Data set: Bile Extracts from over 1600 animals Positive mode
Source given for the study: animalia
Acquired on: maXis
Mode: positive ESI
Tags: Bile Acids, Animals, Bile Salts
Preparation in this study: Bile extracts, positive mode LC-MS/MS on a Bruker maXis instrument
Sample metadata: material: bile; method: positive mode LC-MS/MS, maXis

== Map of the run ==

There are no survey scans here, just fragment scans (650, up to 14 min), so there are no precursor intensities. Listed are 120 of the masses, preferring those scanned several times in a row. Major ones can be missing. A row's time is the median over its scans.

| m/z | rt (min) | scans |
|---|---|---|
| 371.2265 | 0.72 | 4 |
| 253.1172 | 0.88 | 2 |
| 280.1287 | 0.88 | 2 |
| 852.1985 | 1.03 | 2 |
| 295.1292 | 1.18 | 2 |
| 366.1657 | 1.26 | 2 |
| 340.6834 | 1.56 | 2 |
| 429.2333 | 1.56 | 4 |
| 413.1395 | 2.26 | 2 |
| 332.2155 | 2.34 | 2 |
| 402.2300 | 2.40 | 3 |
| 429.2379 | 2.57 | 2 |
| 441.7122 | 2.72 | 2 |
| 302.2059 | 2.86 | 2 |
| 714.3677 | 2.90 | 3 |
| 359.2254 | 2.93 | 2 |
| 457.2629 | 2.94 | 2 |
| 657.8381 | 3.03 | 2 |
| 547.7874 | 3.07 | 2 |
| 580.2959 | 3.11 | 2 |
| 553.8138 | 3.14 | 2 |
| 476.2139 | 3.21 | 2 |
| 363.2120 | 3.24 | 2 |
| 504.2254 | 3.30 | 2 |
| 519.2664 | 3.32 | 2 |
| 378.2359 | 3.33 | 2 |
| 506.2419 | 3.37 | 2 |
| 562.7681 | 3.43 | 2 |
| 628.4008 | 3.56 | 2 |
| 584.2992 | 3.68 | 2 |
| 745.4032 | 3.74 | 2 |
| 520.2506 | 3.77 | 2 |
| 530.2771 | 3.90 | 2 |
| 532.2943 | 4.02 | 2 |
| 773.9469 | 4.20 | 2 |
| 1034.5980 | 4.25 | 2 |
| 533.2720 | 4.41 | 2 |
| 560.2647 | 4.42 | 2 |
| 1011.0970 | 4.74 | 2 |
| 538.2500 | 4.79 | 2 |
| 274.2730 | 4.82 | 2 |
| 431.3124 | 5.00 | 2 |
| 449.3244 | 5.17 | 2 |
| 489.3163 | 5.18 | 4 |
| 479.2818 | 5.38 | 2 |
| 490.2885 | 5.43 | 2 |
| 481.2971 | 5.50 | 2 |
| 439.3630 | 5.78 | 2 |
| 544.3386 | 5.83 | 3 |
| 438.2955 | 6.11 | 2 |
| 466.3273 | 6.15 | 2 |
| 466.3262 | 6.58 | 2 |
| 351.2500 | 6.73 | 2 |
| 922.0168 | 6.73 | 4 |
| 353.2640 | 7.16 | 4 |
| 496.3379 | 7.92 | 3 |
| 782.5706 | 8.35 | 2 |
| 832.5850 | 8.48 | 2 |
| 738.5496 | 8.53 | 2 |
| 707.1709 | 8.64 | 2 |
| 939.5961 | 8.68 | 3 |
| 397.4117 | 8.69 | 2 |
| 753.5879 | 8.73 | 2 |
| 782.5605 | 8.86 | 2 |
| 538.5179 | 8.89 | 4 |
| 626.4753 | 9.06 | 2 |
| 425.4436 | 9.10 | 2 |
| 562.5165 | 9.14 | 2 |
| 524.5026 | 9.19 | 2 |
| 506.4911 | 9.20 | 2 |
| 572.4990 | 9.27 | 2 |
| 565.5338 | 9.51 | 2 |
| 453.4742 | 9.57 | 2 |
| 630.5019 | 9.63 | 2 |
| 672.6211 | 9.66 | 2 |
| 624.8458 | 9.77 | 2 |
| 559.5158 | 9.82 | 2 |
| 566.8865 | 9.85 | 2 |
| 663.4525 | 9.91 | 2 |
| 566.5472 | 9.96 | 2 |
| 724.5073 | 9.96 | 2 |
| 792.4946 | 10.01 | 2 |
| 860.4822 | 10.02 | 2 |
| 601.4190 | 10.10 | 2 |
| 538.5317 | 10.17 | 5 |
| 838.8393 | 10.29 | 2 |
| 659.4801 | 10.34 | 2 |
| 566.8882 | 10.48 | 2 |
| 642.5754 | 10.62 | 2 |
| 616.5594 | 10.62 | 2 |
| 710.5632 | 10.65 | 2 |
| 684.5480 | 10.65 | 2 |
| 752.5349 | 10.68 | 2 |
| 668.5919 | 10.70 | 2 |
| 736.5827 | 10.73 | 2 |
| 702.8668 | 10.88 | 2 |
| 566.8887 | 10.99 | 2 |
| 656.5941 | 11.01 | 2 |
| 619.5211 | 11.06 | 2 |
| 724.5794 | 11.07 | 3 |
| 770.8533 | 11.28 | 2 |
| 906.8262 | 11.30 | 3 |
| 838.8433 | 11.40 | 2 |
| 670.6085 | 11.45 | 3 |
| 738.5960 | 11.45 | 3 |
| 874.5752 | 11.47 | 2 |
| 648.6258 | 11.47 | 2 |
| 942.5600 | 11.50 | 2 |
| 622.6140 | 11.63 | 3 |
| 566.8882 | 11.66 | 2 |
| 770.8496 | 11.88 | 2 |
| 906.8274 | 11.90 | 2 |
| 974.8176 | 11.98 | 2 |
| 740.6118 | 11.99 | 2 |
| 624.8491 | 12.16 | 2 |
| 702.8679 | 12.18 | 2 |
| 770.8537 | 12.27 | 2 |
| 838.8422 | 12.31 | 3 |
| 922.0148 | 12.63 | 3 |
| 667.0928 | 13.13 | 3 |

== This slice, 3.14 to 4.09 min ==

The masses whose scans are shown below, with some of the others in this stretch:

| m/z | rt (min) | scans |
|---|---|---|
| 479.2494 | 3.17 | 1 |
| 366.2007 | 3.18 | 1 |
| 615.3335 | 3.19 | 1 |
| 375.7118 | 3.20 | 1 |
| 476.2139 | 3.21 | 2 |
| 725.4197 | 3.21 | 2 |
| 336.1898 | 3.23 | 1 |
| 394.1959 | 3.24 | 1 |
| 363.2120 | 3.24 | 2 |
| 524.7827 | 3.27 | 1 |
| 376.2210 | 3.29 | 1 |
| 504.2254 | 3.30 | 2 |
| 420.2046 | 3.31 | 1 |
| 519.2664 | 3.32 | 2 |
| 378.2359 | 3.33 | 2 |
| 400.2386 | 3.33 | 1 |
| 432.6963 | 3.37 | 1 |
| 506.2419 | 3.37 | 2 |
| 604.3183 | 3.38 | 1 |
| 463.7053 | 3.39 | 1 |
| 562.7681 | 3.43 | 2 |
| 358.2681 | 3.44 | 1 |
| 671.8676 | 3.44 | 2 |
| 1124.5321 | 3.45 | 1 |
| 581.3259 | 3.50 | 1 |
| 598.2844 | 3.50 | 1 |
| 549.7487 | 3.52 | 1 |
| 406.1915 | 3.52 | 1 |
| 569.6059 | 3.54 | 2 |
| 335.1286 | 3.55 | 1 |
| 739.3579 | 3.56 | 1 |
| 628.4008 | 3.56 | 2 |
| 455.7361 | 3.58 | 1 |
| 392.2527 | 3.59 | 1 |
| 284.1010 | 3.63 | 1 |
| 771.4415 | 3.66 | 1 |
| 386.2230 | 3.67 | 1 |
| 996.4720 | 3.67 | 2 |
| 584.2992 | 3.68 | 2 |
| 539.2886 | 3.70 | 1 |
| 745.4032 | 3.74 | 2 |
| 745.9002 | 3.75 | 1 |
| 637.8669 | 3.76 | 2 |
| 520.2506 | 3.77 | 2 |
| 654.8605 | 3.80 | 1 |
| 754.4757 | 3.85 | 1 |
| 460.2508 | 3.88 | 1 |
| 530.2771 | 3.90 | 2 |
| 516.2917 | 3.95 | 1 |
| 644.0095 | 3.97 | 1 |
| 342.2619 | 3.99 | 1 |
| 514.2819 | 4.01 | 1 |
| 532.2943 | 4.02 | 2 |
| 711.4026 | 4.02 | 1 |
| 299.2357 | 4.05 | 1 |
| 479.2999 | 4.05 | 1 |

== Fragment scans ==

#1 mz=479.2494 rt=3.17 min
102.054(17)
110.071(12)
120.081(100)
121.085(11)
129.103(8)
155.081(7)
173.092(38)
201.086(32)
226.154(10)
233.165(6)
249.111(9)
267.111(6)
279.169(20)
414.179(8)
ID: Fragment formulas: 173.092 C7H13N2O3+, 120.081 C8H10N+. Likely formula C23H34N4O7 ([M+H]+, ion C23H35N4O7+). Estimated probability 0.95.

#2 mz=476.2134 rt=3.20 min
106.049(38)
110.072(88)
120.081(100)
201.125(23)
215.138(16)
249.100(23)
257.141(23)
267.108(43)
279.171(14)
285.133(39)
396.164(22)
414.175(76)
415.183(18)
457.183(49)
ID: Fragments with one fitting formula: 106.049 C3H8NO3+.

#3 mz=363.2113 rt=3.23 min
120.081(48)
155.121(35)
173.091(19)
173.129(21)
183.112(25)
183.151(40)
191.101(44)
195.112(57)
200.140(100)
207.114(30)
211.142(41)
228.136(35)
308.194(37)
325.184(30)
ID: Tentative formulas, best first: C16H31N2O7+, score 0.11. Losses from the precursor: C6H12O6 to 183.151.

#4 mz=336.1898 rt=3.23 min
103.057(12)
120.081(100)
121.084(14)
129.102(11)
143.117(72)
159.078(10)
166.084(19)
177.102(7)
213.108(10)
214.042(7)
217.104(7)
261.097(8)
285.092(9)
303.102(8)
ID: Assigned ions: 143.117 C7H15N2O+, 120.081 C8H10N+. Likely formula C17H25N3O4 ([M+H]+, ion C17H26N3O4+). Estimated probability 0.92.
Ranked candidates for C17H25N3O4 [M+H]+: Gly-Leu-Phe, CC(C)CC(NC(=O)CN)C(=O)NC(Cc1ccccc1)C(=O)O: 0.21; Val-Ala-Phe, CC(NC(=O)C(N)C(C)C)C(=O)NC(Cc1ccccc1)C(=O)O: 0.18; Leu-Gly-Phe, CC(C)CC(N)C(=O)NCC(=O)NC(Cc1ccccc1)C(=O)O: 0.07; Ala-Val-Phe, CC(N)C(=O)NC(C(=O)NC(Cc1ccccc1)C(=O)O)C(C)C: 0.05; Gly-Ile-Phe, CCC(C)C(NC(=O)CN)C(=O)NC(Cc1ccccc1)C(=O)O: 0.03; other: 0.46

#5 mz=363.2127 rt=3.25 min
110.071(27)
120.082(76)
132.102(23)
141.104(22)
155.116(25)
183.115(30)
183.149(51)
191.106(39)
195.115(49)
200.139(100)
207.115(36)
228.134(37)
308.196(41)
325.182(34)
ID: Losses from the precursor: C6H12O6 to 183.149. Fragments with one fitting formula: 141.104 C7H13N2O+.

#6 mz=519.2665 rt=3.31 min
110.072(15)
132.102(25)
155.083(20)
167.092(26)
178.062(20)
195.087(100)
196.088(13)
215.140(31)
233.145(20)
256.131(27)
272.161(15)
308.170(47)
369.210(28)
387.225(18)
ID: Losses from the precursor: C5H8O4 to 387.225.

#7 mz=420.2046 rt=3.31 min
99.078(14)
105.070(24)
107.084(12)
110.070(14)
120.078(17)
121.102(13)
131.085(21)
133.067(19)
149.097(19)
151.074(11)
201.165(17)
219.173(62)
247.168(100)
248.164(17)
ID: Tentative formulas, best first: C19H34NO7S+, score 0.22. Fragments with one fitting formula: 121.102 C9H13+, 105.070 C8H9+.

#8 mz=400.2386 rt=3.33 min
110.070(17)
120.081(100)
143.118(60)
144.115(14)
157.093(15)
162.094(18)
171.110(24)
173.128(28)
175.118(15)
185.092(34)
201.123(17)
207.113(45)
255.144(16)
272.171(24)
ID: Unknown.

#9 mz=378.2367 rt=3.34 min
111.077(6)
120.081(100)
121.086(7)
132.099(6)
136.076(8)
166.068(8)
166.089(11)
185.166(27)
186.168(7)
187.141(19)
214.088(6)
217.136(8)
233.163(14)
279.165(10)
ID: Assigned product ions: 185.166 C10H21N2O+, 120.081 C8H10N+. Best ion formula, uncertain: C20H32N3O4+. Estimated probability 0.52.
Ranked candidates for C20H31N3O4 [M+H]+: Val-Leu-Phe, CC(C)CC(NC(=O)C(N)C(C)C)C(=O)NC(Cc1ccccc1)C(=O)O: 0.16; Phe-Leu-Val, CC(C)CC(NC(=O)C(N)Cc1ccccc1)C(=O)NC(C(=O)O)C(C)C: 0.07; Val-Ile-Phe, CCC(C)C(NC(=O)C(N)C(C)C)C(=O)NC(Cc1ccccc1)C(=O)O: 0.06; Leu-Val-Phe, CC(C)CC(N)C(=O)NC(C(=O)NC(Cc1ccccc1)C(=O)O)C(C)C: 0.03; Phe-Val-Ile, CCC(C)C(NC(=O)C(NC(=O)C(N)Cc1ccccc1)C(C)C)C(=O)O: 0.03; other: 0.65

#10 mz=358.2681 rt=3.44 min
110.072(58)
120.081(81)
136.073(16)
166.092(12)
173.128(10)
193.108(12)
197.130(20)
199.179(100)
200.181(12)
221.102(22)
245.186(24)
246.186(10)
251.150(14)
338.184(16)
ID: Likely formula C18H35N3O4 ([M+H]+, ion C18H36N3O4+). This scan alone may not settle the call. Estimated probability 0.73.
Ranked candidates for C18H35N3O4 [M+H]+: Leu-leu-leu, CC(C)CC(N)C(=O)NC(CC(C)C)C(=O)NC(CC(C)C)C(=O)O: 0.05; Leu-Ile-Ile, CCC(C)C(NC(=O)C(NC(=O)C(N)CC(C)C)C(C)CC)C(=O)O: 0.05; Ile-Ile-Ile, CCC(C)C(N)C(=O)NC(C(=O)NC(C(=O)O)C(C)CC)C(C)CC: 0.04; Leu-Leu-Ile, CCC(C)C(NC(=O)C(CC(C)C)NC(=O)C(N)CC(C)C)C(=O)O: 0.04; Ile-Leu-Ile, CCC(C)C(N)C(=O)NC(CC(C)C)C(=O)NC(C(=O)O)C(C)CC: 0.03; other: 0.79

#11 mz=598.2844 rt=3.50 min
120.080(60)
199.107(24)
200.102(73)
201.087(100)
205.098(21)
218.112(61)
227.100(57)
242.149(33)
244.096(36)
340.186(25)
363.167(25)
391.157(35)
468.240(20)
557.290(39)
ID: No confident match or formula.

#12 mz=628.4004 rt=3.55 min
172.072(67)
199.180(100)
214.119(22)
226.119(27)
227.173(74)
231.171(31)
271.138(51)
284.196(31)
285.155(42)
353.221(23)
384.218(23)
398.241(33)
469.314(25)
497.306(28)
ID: Fragments: 398.241 C18H32N5O5+, 284.196 C14H26N3O3+, 231.171 C11H23N2O3+, 226.119 C10H16N3O3+, 199.180 C11H23N2O+, 172.072 C6H10N3O3+. Likely formula C29H53N7O8 ([M+H]+, ion C29H54N7O8+). Estimated probability 0.97.

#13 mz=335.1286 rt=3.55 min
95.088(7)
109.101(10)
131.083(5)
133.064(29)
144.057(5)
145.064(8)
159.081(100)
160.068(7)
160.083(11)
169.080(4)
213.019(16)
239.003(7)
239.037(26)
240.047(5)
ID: Fragments: 239.037 C11H11O4S+, 213.019 C9H9O4S+, 159.081 C11H11O+, 133.064 C9H9O+. The ion is C18H23O4S+. Estimated probability 0.93.

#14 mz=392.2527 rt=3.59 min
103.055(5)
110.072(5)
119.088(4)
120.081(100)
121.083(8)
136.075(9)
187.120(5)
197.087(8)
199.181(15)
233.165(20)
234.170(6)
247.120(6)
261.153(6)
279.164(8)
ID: Tentatively Leu-Leu-Phe, CC(C)CC(N)C(=O)NC(CC(C)C)C(=O)NC(Cc1ccccc1)C(=O)O or a related isomer (C21H33N3O4, [M+H]+). Estimated probability 0.51.
Ranked candidates for C21H33N3O4 [M+H]+: Leu-Leu-Phe, CC(C)CC(N)C(=O)NC(CC(C)C)C(=O)NC(Cc1ccccc1)C(=O)O: 0.06; Leu-Phe-Leu, CC(C)CC(N)C(=O)NC(Cc1ccccc1)C(=O)NC(CC(C)C)C(=O)O: 0.06; Phe-Leu-Leu, CC(C)CC(NC(=O)C(CC(C)C)NC(=O)C(N)Cc1ccccc1)C(=O)O: 0.06; Phe-Leu-Ile, CCC(C)C(NC(=O)C(CC(C)C)NC(=O)C(N)Cc1ccccc1)C(=O)O: 0.05; Phe-Ile-Ile, CCC(C)C(NC(=O)C(NC(=O)C(N)Cc1ccccc1)C(C)CC)C(=O)O: 0.04; other: 0.73

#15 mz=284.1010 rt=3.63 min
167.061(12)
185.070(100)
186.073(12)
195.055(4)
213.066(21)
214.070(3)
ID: Fragments: 213.066 C12H9N2O2+, 185.070 C11H9N2O+, 167.061 C11H7N2+. Best ion formula, uncertain: C15H14N3O3+. Estimated probability 0.71.
Ranked candidates for C15H13N3O3 [M+H]+: 2-(9H-pyrido[3,4-b]indole-3-carbonylamino)propanoic acid, CC(NC(=O)c1cc2c(cn1)[nH]c1ccccc12)C(=O)O: 0.46; other: 0.54

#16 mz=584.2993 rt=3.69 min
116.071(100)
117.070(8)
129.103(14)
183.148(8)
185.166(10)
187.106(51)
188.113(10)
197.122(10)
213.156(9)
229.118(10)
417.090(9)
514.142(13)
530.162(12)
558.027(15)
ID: Fragments with one fitting formula: 129.103 C6H13N2O+, 116.071 C5H10NO2+.

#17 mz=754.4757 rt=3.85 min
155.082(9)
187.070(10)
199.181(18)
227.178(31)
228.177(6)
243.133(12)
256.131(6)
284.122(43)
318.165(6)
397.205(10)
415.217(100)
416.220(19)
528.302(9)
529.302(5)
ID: Fragments: 227.178 C17H23+, 199.181 C11H23N2O+, 155.082 C7H11N2O2+. Best ion formula, uncertain: C36H64N7O10+. Estimated probability 0.69.

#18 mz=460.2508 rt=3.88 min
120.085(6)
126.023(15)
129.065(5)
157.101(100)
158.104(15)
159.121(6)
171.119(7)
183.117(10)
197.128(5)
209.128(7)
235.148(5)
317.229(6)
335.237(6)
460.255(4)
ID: Best ion formula, uncertain: C26H38NO4S+. May be an in-source fragment. Estimated probability 0.63.

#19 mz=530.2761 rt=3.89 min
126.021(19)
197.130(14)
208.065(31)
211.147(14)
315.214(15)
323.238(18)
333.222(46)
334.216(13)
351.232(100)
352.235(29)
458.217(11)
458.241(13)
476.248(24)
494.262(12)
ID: Fragment formulas: 476.248 C26H38NO5S+, 208.065 C7H14NO4S+, 126.021 C2H8NO3S+. The ion is C26H44NO8S+. Estimated probability 0.96.
Ranked candidates for C26H43NO8S [M+H]+: CC(C=CC(=O)NCCS(=O)(=O)O)C1CCC2C3C(O)C(O)C4CC(O)CCC4(C)C3CC(O)C12C: 0.12; CC(CCC(=O)NCCS(=O)(=O)O)C1CCC2C3C(OO)C=C4CC(O)CCC4(C)C3CC(O)C12C (in silico): 0.03; other: 0.85

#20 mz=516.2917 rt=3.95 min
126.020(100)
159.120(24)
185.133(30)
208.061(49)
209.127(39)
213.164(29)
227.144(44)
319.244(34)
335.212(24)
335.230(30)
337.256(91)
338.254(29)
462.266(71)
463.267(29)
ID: Fragment formulas: 462.266 C26H40NO4S+, 126.020 C2H8NO3S+. Tentatively Taurocholic acid, CC(CCC(=O)NCCS(=O)(=O)O)C1CCC2C3C(O)CC4CC(O)CCC4(C)C3CC(O)C12C or a related isomer (C26H45NO7S, [M+H]+). Estimated probability 0.59.

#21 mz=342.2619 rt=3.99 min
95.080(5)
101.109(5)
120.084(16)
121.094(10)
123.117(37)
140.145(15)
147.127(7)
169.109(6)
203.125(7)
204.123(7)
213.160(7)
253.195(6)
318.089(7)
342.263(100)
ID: Best ion formula, uncertain: C19H36NO4+. This scan alone may not settle the call.

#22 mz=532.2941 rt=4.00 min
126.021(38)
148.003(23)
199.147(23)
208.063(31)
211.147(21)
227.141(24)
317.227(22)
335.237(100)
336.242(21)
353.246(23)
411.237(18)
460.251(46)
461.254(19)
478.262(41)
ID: Fragment formulas: 478.262 C26H40NO5S+, 460.251 C26H38NO4S+, 126.021 C2H8NO3S+. Best ion formula, uncertain: C26H46NO8S+. Estimated probability 0.59.

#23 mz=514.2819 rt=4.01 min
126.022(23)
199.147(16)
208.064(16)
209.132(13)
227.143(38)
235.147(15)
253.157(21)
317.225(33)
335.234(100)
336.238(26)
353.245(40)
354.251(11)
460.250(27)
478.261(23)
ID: Assigned product ions: 478.261 C26H40NO5S+, 460.250 C26H38NO4S+, 353.245 C24H33O2+, 335.234 C24H31O+, 317.225 C24H29+, 227.143 C16H19O+. [M+H]+ of C26H43NO7S, probably 7-oxo-taurodeoxycholate, CC(CCC(=O)NCCS(=O)(=O)O)C1CCC2C3C(=O)CC4CC(O)CCC4(C)C3CC(O)C12C. Estimated probability 0.70. Likely class: Steroids and steroid derivatives.
Ranked candidates for C26H43NO7S [M+H]+: 7-oxo-taurodeoxycholate, CC(CCC(=O)NCCS(=O)(=O)O)C1CCC2C3C(=O)CC4CC(O)CCC4(C)C3CC(O)C12C: 0.70; other: 0.30

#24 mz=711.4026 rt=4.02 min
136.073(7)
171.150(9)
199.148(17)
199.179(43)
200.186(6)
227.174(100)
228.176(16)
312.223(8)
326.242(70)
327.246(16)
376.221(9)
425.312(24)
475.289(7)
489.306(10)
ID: No annotation.

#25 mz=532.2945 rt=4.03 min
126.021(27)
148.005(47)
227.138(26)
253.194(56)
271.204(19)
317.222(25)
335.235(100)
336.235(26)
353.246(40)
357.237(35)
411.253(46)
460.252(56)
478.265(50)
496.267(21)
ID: Fragment formulas: 478.265 C26H40NO5S+, 460.252 C26H38NO4S+, 411.253 C23H39O4S+, 335.235 C24H31O+, 253.194 C19H25+, 148.005 C4H6NO3S+. Best ion formula, uncertain: C26H46NO8S+. Estimated probability 0.57.

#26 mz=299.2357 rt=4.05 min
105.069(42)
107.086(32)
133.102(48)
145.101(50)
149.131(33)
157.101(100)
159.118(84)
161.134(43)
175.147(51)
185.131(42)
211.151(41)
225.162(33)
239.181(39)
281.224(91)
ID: Assigned product ions: 281.224 C21H29+, 175.147 C13H19+, 159.118 C12H15+, 157.101 C12H13+, 145.101 C11H13+, 133.102 C10H13+. The ion is C21H31O+. Estimated probability 1.00.

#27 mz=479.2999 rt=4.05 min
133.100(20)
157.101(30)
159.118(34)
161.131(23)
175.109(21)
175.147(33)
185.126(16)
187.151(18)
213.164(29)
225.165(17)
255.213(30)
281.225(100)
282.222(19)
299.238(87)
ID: Peaks explained: 299.238 C21H31O+, 281.225 C21H29+, 159.118 C12H15+. The ion is C27H43O7+. Estimated probability 0.92.

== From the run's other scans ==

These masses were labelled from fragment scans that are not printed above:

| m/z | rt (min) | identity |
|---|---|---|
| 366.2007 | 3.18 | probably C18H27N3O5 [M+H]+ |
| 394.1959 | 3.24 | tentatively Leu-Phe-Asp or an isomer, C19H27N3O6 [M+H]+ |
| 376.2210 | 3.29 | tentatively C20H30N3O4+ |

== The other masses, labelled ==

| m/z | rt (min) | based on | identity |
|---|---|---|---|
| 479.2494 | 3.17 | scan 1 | probably C23H34N4O7 [M+H]+ |
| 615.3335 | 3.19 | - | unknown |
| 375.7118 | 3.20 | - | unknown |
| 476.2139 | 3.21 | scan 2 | unknown |
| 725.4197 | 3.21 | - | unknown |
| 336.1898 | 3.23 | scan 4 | probably C17H25N3O4 [M+H]+ |
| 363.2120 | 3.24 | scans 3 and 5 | unknown |
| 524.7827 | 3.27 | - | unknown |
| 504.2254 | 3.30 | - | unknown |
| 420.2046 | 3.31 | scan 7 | unknown |
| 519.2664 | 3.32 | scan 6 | unknown |
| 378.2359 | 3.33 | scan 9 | tentatively C20H32N3O4+ |
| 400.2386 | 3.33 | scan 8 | unknown |
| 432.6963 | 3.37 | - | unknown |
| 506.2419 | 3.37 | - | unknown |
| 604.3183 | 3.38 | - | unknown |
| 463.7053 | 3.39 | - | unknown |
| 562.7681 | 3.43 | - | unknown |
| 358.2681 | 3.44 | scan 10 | probably C18H35N3O4 [M+H]+ |
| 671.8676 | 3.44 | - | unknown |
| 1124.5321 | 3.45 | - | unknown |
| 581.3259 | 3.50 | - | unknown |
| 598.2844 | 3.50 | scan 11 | unknown |
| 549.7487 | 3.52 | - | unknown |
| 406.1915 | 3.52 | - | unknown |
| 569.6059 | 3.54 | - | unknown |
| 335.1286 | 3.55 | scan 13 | C18H23O4S+ |
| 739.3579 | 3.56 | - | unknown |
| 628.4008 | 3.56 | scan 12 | probably C29H53N7O8 [M+H]+ |
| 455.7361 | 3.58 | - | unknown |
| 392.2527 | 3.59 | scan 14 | tentatively Leu-Leu-Phe or an isomer, C21H33N3O4 [M+H]+ |
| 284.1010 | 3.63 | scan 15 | tentatively C15H14N3O3+ |
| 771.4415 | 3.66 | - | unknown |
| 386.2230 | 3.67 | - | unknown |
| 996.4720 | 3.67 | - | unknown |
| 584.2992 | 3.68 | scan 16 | unknown |
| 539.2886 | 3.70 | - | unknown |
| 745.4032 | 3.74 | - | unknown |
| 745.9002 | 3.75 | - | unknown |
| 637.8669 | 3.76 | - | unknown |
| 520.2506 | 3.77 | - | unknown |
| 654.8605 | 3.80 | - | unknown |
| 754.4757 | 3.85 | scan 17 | tentatively C36H64N7O10+ |
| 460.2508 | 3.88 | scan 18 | tentatively C26H38NO4S+ |
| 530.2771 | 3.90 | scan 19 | C26H44NO8S+ |
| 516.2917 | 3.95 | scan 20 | tentatively Taurocholic acid or an isomer, C26H45NO7S [M+H]+ |
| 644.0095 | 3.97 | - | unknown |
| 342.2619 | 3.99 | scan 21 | tentatively C19H36NO4+ |
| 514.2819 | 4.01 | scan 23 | likely 7-oxo-taurodeoxycholate, C26H43NO7S [M+H]+ |
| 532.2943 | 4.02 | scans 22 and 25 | tentatively C26H46NO8S+ |
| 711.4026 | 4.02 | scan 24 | unknown |
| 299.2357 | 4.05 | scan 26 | C21H31O+ |
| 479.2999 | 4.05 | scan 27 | C27H43O7+ |